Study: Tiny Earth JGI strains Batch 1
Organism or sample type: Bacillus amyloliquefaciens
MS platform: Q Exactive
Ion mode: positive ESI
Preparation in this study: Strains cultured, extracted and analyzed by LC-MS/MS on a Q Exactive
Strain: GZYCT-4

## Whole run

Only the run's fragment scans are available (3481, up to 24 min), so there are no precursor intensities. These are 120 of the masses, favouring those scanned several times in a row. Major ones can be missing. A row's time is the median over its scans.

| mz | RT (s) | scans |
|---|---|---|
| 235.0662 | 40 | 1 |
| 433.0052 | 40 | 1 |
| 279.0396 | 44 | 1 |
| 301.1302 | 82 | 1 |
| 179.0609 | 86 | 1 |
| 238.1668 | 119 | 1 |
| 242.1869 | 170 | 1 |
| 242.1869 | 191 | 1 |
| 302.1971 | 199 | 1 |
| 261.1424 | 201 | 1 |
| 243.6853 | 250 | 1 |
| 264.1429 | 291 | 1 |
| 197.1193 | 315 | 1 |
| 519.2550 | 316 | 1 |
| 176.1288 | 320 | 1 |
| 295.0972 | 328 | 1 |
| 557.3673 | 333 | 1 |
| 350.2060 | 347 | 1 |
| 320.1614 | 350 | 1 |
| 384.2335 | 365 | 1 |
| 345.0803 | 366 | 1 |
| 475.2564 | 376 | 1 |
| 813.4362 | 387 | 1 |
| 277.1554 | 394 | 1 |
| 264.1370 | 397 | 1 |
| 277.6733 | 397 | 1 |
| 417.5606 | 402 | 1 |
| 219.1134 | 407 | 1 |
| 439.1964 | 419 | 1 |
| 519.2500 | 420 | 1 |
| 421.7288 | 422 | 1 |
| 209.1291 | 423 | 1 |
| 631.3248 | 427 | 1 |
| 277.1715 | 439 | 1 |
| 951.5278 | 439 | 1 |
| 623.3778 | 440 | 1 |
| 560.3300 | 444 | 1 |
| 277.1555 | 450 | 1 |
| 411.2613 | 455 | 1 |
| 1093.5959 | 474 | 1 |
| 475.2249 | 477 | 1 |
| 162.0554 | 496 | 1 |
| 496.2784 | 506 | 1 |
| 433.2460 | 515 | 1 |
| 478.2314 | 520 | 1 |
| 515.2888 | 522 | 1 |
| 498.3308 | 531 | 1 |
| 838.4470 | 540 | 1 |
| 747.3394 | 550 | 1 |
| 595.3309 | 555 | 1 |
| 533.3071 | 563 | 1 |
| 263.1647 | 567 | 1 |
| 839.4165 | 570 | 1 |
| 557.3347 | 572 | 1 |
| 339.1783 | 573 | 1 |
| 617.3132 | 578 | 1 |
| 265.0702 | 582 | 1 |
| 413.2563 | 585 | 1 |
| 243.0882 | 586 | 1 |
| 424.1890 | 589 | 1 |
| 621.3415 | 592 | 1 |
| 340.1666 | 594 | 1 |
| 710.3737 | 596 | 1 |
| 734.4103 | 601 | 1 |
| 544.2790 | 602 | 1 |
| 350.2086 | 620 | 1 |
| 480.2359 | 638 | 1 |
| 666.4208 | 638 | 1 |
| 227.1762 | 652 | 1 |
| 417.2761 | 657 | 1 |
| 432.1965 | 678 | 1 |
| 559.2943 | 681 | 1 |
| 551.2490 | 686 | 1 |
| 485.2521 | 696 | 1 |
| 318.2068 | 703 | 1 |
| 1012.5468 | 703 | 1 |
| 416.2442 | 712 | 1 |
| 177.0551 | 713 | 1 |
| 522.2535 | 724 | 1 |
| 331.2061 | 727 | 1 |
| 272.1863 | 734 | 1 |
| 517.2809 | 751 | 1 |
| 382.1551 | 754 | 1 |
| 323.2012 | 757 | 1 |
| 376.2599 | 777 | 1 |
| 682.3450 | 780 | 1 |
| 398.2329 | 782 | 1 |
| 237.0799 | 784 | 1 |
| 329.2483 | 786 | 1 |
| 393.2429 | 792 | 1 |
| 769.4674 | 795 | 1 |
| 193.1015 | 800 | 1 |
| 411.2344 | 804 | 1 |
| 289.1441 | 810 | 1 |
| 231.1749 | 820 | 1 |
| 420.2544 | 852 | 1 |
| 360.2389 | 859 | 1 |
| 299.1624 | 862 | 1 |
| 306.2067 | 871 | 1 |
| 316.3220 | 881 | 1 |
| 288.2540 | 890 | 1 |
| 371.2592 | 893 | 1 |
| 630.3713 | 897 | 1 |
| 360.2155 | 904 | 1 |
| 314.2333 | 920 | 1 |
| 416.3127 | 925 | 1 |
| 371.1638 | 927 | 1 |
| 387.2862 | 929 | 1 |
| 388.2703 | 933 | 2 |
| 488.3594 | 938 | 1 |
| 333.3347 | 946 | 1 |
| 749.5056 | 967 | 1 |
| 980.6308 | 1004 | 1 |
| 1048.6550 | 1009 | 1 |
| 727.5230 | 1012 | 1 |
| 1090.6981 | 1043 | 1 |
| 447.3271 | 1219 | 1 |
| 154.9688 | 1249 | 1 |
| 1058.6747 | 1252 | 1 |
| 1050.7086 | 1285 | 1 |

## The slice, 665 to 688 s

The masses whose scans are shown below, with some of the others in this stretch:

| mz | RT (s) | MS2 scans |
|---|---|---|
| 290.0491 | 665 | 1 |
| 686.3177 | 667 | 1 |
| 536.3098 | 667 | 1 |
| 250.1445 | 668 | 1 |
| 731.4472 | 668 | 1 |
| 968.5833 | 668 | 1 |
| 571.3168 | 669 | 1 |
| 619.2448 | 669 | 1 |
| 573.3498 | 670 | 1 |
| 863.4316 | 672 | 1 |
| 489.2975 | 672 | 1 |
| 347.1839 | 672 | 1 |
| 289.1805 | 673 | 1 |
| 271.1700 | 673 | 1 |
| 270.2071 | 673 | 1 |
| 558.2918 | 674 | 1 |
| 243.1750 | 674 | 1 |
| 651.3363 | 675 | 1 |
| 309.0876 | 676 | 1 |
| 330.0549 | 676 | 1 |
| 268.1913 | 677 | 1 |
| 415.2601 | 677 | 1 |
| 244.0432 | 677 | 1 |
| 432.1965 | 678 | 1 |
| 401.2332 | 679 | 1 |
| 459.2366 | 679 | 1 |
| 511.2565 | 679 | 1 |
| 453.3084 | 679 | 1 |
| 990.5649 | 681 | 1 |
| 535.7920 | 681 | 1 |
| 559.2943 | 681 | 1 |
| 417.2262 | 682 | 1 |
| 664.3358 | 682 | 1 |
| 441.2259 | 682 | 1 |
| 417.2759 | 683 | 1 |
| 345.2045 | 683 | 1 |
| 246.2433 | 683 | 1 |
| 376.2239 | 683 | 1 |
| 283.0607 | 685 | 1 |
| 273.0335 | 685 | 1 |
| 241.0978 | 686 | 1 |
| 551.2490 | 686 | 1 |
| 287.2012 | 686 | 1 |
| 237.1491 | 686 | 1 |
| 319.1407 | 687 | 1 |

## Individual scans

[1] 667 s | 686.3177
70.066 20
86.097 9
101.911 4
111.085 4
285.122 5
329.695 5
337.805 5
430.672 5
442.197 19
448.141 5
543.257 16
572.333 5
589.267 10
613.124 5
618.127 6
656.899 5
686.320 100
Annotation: Ion C35H45N5NaO8+, likely [M+Na]+ of C35H45N5O8; structure open. Confidence 0.90. Likely class: Carboxylic acids and derivatives. This ion alone may not settle the call.
Peak formulas, by exact mass:
m/z 686.320 C35H45N5NaO8+ (precursor)
m/z 589.267 C32H37N4O7+ loss of C3H8NNaO
m/z 543.257 C26H38N3NaO8+•
m/z 448.141 C25H22NO7+
m/z 442.197 C21H29N3NaO6+
m/z 285.122 C14H18N2NaO3+
m/z 86.097 C5H12N+
m/z 70.066 C4H8N+

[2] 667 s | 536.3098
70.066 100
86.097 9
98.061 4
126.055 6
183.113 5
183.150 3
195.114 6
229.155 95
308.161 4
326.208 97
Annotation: Ion C26H42N5O7+, likely [M+H]+ of C26H41N5O7; structure open. Confidence 1.00. Likely class: Polypeptides.
Chance of each structure for C26H41N5O7 [M+H]+:
0.08 CC(C)CC(NC(=O)C1CCCN1C(=O)C1CCCN1C(=O)C(NC(=O)C1CCC(=O)N1)C(C)C)C(=O)O (in silico)
0.05 CCC(C)C(NC(=O)C1CCCN1C(=O)C1CCCN1C(=O)C(NC(=O)C1CCC(=O)N1)C(C)C)C(=O)O (in silico)
0.87 something else
Peak formulas, by exact mass:
m/z 326.208 C16H28N3O4+
m/z 308.161 C15H22N3O4+
m/z 229.155 C11H21N2O3+
m/z 195.114 C10H15N2O2+
m/z 183.113 C9H15N2O2+
m/z 126.055 C6H8NO2+
m/z 98.061 C5H8NO+
m/z 86.097 C5H12N+
m/z 70.066 C4H8N+

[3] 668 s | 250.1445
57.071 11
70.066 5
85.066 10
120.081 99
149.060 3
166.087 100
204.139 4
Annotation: Composition C14H20NO3+; not identified further. Confidence 1.00. Likely class: Carboxylic acids and derivatives.
Peak formulas, by exact mass:
m/z 166.087 C9H12NO2+ loss of C5H8O
m/z 120.081 C8H10N+ loss of C6H10O3
m/z 85.066 C5H9O+ loss of C9H11NO2
m/z 70.066 C4H8N+ loss of C10H12O3
m/z 57.071 C4H9+ loss of C10H11NO3

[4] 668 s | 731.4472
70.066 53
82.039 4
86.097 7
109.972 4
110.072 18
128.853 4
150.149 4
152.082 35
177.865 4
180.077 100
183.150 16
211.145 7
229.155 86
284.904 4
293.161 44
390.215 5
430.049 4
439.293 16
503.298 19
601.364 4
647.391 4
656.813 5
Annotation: Small ions: 152.082 C7H10N3O+, 110.072 C5H8N3+, 86.097 C5H12N+. Possible markers: 110.072 (histidine immonium).

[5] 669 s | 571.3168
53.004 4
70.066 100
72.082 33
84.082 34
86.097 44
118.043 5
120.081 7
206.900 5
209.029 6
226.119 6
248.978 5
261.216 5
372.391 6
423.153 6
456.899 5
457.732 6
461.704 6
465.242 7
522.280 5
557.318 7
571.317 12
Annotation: Small ions: 120.081 C8H10N+, 86.097 C5H12N+, 84.082 C5H10N+. Possible markers: 86.097 (leucine or isoleucine immonium), 84.082 (lysine or pipecolate immonium).

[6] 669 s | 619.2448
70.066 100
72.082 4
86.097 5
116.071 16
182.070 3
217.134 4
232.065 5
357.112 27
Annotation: Ion C29H39N4O9S+, likely [M+H]+ of C29H38N4O9S; structure open. Confidence 0.82. Likely class: Carboxylic acids and derivatives.
Peak formulas, by exact mass:
m/z 357.112 C15H21N2O6S+
m/z 232.065 C9H14NO4S+
m/z 217.134 C13H17N2O+
m/z 116.071 C5H10NO2+
m/z 86.097 C5H12N+
m/z 72.082 C4H10N+
m/z 70.066 C4H8N+

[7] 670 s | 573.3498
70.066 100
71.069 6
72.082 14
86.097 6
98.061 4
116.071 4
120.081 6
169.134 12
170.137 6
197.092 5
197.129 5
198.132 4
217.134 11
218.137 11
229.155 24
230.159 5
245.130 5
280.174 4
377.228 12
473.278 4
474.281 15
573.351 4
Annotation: Tentatively CC(C)CC(NC(=O)C(Cc1ccccc1)NC(=O)C1CCCN1C(=O)C1CCCN1C(=O)C(N)C(C)C)C(=O)O or a related isomer (C30H45N5O6, [M+H]+). Confidence 0.51. Likely class: Polypeptides. What was isolated is the M+1 isotope of that ion.

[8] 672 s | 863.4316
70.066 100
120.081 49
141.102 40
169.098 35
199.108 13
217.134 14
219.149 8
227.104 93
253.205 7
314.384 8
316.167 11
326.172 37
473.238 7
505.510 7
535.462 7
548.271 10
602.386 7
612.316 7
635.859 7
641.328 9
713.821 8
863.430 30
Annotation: Ion C43H59N8O11+, likely [M+H]+ of C43H58N8O11; structure open. Confidence 0.93. Likely class: Polypeptides.
Peak formulas, by exact mass:
m/z 863.430 C43H59N8O11+ (precursor)
m/z 641.328 C27H45N8O10+
m/z 326.172 C15H24N3O5+
m/z 316.167 C17H22N3O3+
m/z 227.104 C10H15N2O4+
m/z 219.149 C13H19N2O+
m/z 217.134 C13H17N2O+
m/z 199.108 C9H15N2O3+
m/z 169.098 C8H13N2O2+
m/z 141.102 C7H13N2O+
m/z 120.081 C8H10N+
m/z 70.066 C4H8N+

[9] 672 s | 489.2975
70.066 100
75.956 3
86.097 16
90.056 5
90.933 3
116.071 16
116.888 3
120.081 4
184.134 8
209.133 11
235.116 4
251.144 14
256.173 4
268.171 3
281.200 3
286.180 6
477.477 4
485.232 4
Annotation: Small ions: 116.071 C5H10NO2+, 86.097 C5H12N+. Possible markers: 86.097 (leucine or isoleucine immonium).

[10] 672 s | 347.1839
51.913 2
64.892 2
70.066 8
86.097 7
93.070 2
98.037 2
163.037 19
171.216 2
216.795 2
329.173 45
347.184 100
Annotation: Precursor loses H2O to 329.173. Small ions: 86.097 C5H12N+. Possible markers: 86.097 (leucine or isoleucine immonium).

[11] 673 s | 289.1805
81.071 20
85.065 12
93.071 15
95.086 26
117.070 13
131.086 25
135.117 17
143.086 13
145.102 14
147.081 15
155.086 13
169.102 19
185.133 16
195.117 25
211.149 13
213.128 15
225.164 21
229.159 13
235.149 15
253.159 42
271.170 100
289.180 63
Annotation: Composition C18H25O3+; not identified further. Confidence 0.99.
Peak formulas, by exact mass:
m/z 289.180 C18H25O3+ (precursor)
m/z 271.170 C18H23O2+ loss of H2O
m/z 253.159 C18H21O+ loss of 2 H2O
m/z 235.149 C18H19+ loss of 3 H2O
m/z 229.159 C16H21O+ loss of C2H4O2
m/z 225.164 C17H21+ loss of CH2O2 + H2O
m/z 213.128 C15H17O+ loss of C3H8O2
m/z 211.149 C16H19+ loss of C2H6O3
m/z 195.117 C15H15+
m/z 185.133 C14H17+ loss of C4H8O3
m/z 169.102 C13H13+ loss of C5H12O3
m/z 155.086 C12H11+ loss of C6H14O3
m/z 147.081 C10H11O+ loss of C8H14O2
m/z 145.102 C11H13+ loss of C7H12O3
m/z 143.086 C11H11+ loss of C7H14O3
m/z 135.117 C10H15+ loss of C8H10O3
m/z 131.086 C10H11+ loss of C8H14O3
m/z 117.070 C9H9+ loss of C9H16O3
m/z 95.086 C7H11+ loss of C11H14O3
m/z 93.071 C7H9+ loss of C11H16O3
m/z 85.065 C5H9O+
m/z 81.071 C6H9+

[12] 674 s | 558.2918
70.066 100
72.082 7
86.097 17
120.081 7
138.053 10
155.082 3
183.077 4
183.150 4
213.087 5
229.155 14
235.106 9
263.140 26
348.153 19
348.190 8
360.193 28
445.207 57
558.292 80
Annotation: Ion C28H40N5O7+, likely [M+H]+ of C28H39N5O7; structure open. A better scan would help confirm this. Confidence 0.77.
Peak formulas, by exact mass:
m/z 558.292 C28H40N5O7+ (precursor)
m/z 360.193 C19H26N3O4+ loss of C9H14N2O3
m/z 348.153 C12H22N5O7+
m/z 263.140 C14H19N2O3+
m/z 229.155 C11H21N2O3+
m/z 213.087 C9H13N2O4+
m/z 120.081 C8H10N+
m/z 86.097 C5H12N+
m/z 72.082 C4H10N+
m/z 70.066 C4H8N+

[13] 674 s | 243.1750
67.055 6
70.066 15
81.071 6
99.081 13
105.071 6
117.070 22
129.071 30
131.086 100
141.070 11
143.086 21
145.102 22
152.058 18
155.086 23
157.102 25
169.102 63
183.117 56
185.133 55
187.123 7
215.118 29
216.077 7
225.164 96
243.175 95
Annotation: Precursor loses H2O to 225.164. Small ions: 169.102 C13H13+, 157.102 C12H13+, 155.086 C12H11+, 145.102 C11H13+, 143.086 C11H11+, 141.070 C11H9+, 131.086 C10H11+, 129.071 C10H9+, 117.070 C9H9+, 105.071 C8H9+, 99.081 C6H11O+, 81.071 C6H9+.

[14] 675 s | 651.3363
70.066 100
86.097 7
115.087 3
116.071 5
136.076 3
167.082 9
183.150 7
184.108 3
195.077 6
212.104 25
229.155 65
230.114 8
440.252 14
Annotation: Small ions: 167.082 C8H11N2O2+, 116.071 C5H10NO2+.

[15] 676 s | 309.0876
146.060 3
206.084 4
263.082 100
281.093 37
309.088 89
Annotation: Likely Flazin, O=C(O)c1cc2c([nH]c3ccccc32)c(-c2ccc(CO)o2)n1 (C17H12N2O4, [M+H]+). Confidence 0.76.
Chance of each structure for C17H12N2O4 [M+H]+:
0.76 Flazin, O=C(O)c1cc2c([nH]c3ccccc32)c(-c2ccc(CO)o2)n1
0.24 something else
Peak formulas, by exact mass:
m/z 309.088 C17H13N2O4+ (precursor)
m/z 281.093 C16H13N2O3+ loss of CO
m/z 263.082 C16H11N2O2+ loss of CH2O2

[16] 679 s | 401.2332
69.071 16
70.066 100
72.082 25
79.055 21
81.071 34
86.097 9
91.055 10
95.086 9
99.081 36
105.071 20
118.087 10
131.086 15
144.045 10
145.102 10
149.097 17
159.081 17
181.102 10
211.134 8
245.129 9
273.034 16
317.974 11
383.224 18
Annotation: Precursor loses H2O to 383.224. Small ions: 149.097 C10H13O+, 145.102 C11H13+, 131.086 C10H11+, 118.087 C5H12NO2+, 105.071 C8H9+, 99.081 C6H11O+, 95.086 C7H11+, 91.055 C7H7+, 86.097 C5H12N+.

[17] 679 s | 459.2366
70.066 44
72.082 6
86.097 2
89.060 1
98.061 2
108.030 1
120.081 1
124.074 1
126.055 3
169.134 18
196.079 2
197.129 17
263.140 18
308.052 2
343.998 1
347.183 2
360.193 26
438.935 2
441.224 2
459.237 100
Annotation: Small ions: 169.134 C9H17N2O+, 126.055 C6H8NO2+, 86.097 C5H12N+.

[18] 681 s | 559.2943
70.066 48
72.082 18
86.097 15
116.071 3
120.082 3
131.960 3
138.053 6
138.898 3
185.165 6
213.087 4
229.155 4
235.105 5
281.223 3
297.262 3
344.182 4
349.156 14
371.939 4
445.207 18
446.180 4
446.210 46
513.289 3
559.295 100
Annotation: Small ions: 120.082 C8H10N+, 116.071 C5H10NO2+, 86.097 C5H12N+. Possible markers: 86.097 (leucine or isoleucine immonium).

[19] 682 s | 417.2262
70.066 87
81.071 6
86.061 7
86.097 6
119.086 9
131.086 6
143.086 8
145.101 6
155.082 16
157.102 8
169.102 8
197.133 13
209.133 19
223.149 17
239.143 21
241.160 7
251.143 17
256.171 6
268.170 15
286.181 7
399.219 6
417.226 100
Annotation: Small ions: 169.102 C13H13+, 157.102 C12H13+, 155.082 C7H11N2O2+, 145.101 C11H13+, 143.086 C11H11+, 131.086 C10H11+, 119.086 C9H11+, 86.097 C5H12N+, 81.071 C6H9+.

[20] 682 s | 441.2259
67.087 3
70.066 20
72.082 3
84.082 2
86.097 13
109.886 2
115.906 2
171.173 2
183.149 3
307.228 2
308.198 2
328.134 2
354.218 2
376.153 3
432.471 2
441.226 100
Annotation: Small ions: 86.097 C5H12N+, 84.082 C5H10N+. Possible markers: 86.097 (leucine or isoleucine immonium).

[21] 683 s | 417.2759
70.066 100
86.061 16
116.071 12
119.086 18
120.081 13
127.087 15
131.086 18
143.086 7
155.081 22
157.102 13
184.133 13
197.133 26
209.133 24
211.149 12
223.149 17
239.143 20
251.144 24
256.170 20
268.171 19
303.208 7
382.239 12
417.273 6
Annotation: Tentative composition C24H37N2O4+. This ion alone may not settle the call. Confidence 0.60.
Peak formulas, by exact mass:
m/z 417.273 C24H37N2O4+ (precursor)
m/z 382.239 C24H32NO3+ loss of H2O + NH3
m/z 303.208 C18H27N2O2+ loss of C6H10O2
m/z 268.171 C18H22NO+ loss of C6H15NO3
m/z 256.170 C17H22NO+ loss of C7H15NO3
m/z 239.143 C17H19O+ loss of C7H18N2O3
m/z 223.149 C17H19+ loss of C7H18N2O4
m/z 211.149 C16H19+
m/z 209.133 C16H17+
m/z 197.133 C15H17+
m/z 184.133 C10H18NO2+
m/z 157.102 C12H13+
m/z 155.081 C7H11N2O2+
m/z 143.086 C11H11+
m/z 131.086 C10H11+
m/z 127.087 C6H11N2O+
m/z 120.081 C8H10N+
m/z 119.086 C9H11+
m/z 116.071 C5H10NO2+
m/z 86.061 C4H8NO+
m/z 70.066 C4H8N+

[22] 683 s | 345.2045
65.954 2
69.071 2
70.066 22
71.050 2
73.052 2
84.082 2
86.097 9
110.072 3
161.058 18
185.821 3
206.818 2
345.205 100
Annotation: Small ions: 110.072 C5H8N3+, 86.097 C5H12N+. Possible markers: 86.097 (leucine or isoleucine immonium).

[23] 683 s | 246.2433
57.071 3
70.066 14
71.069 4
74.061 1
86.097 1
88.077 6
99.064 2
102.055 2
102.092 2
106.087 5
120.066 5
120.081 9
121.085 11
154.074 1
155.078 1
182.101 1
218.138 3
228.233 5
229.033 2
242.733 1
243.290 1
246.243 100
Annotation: Composition C14H32NO2+; not identified further.

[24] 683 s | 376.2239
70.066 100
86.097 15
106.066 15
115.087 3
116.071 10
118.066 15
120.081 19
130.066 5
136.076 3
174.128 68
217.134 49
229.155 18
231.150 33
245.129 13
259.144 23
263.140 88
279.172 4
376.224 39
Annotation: Tentative composition C20H30N3O4+. Confidence 0.88. Likely class: Carboxylic acids and derivatives.
Peak formulas, by exact mass:
m/z 376.224 C20H30N3O4+ (precursor)
m/z 263.140 C14H19N2O3+ loss of C6H11NO
m/z 259.144 C15H19N2O2+ loss of C5H11NO2
m/z 245.129 C14H17N2O2+ loss of C6H13NO2
m/z 231.150 C14H19N2O+ loss of C6H11NO3
m/z 229.155 C11H21N2O3+ loss of C9H9NO
m/z 217.134 C13H17N2O+ loss of C7H13NO3
m/z 174.128 C12H16N+
m/z 130.066 C9H8N+
m/z 120.081 C8H10N+
m/z 118.066 C8H8N+
m/z 116.071 C5H10NO2+
m/z 106.066 C7H8N+
m/z 86.097 C5H12N+
m/z 70.066 C4H8N+

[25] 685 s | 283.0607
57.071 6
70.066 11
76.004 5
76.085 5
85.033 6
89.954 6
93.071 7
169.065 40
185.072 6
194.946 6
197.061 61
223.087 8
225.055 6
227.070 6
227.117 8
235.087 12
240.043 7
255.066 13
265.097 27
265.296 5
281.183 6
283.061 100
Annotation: Precursor loses CO to 255.066, C3H2O3 to 197.061.

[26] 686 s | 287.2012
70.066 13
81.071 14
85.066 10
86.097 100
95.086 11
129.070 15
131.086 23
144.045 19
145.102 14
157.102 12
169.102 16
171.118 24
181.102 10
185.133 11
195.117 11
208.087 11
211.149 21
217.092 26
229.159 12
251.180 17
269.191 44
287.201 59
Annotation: Precursor loses H2O to 269.191, 2 H2O to 251.180. Small ions: 171.118 C13H15+, 169.102 C13H13+, 157.102 C12H13+, 145.102 C11H13+, 131.086 C10H11+, 129.070 C10H9+, 95.086 C7H11+, 86.097 C5H12N+, 85.066 C5H9O+. Possible markers: 86.097 (leucine or isoleucine immonium).

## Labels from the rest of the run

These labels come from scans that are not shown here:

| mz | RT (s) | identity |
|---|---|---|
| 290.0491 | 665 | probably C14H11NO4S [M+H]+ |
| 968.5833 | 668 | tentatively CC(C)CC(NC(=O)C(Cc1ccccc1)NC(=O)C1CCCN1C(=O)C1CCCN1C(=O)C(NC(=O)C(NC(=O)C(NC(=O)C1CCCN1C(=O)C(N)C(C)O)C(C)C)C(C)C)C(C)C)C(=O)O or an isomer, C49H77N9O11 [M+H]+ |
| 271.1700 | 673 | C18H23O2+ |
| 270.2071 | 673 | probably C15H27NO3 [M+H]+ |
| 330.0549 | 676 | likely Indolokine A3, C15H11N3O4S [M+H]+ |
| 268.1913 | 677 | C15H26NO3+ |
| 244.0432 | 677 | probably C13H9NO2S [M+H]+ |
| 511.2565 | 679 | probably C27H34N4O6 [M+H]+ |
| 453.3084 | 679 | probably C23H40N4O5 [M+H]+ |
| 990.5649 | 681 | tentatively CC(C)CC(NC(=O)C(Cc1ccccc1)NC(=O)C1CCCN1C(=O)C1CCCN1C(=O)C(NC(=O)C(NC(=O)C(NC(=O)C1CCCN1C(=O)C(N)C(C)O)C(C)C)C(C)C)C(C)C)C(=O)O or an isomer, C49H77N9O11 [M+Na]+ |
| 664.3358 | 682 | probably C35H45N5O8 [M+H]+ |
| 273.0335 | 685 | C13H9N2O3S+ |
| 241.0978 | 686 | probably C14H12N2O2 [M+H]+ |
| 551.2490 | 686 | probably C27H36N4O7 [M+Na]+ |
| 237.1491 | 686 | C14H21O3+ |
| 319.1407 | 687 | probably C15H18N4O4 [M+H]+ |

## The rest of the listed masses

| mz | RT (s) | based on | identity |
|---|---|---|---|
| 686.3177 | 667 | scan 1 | probably C35H45N5O8 [M+Na]+ |
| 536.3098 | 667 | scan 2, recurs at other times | probably C26H41N5O7 [M+H]+ (perhaps background, or a peak's tail) |
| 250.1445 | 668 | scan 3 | C14H20NO3+ |
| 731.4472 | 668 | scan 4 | unassigned |
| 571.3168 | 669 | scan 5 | unassigned |
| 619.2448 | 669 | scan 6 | probably C29H38N4O9S [M+H]+ |
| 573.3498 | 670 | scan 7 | perhaps an isotope peak of C30H46N5O6+ |
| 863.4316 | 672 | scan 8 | probably C43H58N8O11 [M+H]+ |
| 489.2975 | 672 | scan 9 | unassigned |
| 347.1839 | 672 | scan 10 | unassigned |
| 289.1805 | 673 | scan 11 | C18H25O3+ |
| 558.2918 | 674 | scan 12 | probably C28H39N5O7 [M+H]+ |
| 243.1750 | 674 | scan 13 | unassigned |
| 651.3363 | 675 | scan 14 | unassigned |
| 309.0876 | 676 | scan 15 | likely Flazin, C17H12N2O4 [M+H]+ |
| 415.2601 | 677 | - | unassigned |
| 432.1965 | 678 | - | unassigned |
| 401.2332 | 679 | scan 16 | unassigned |
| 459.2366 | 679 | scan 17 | unassigned |
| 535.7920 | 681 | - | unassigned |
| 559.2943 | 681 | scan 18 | unassigned |
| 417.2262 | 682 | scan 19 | unassigned |
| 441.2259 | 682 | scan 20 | unassigned |
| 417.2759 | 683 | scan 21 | tentatively C24H37N2O4+ |
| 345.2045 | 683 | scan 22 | unassigned |
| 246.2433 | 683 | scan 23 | probably C14H32NO2+ |
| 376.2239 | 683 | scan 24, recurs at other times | tentatively C20H30N3O4+ (perhaps background, or a peak's tail) |
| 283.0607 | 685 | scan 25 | unassigned |
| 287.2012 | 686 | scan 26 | unassigned |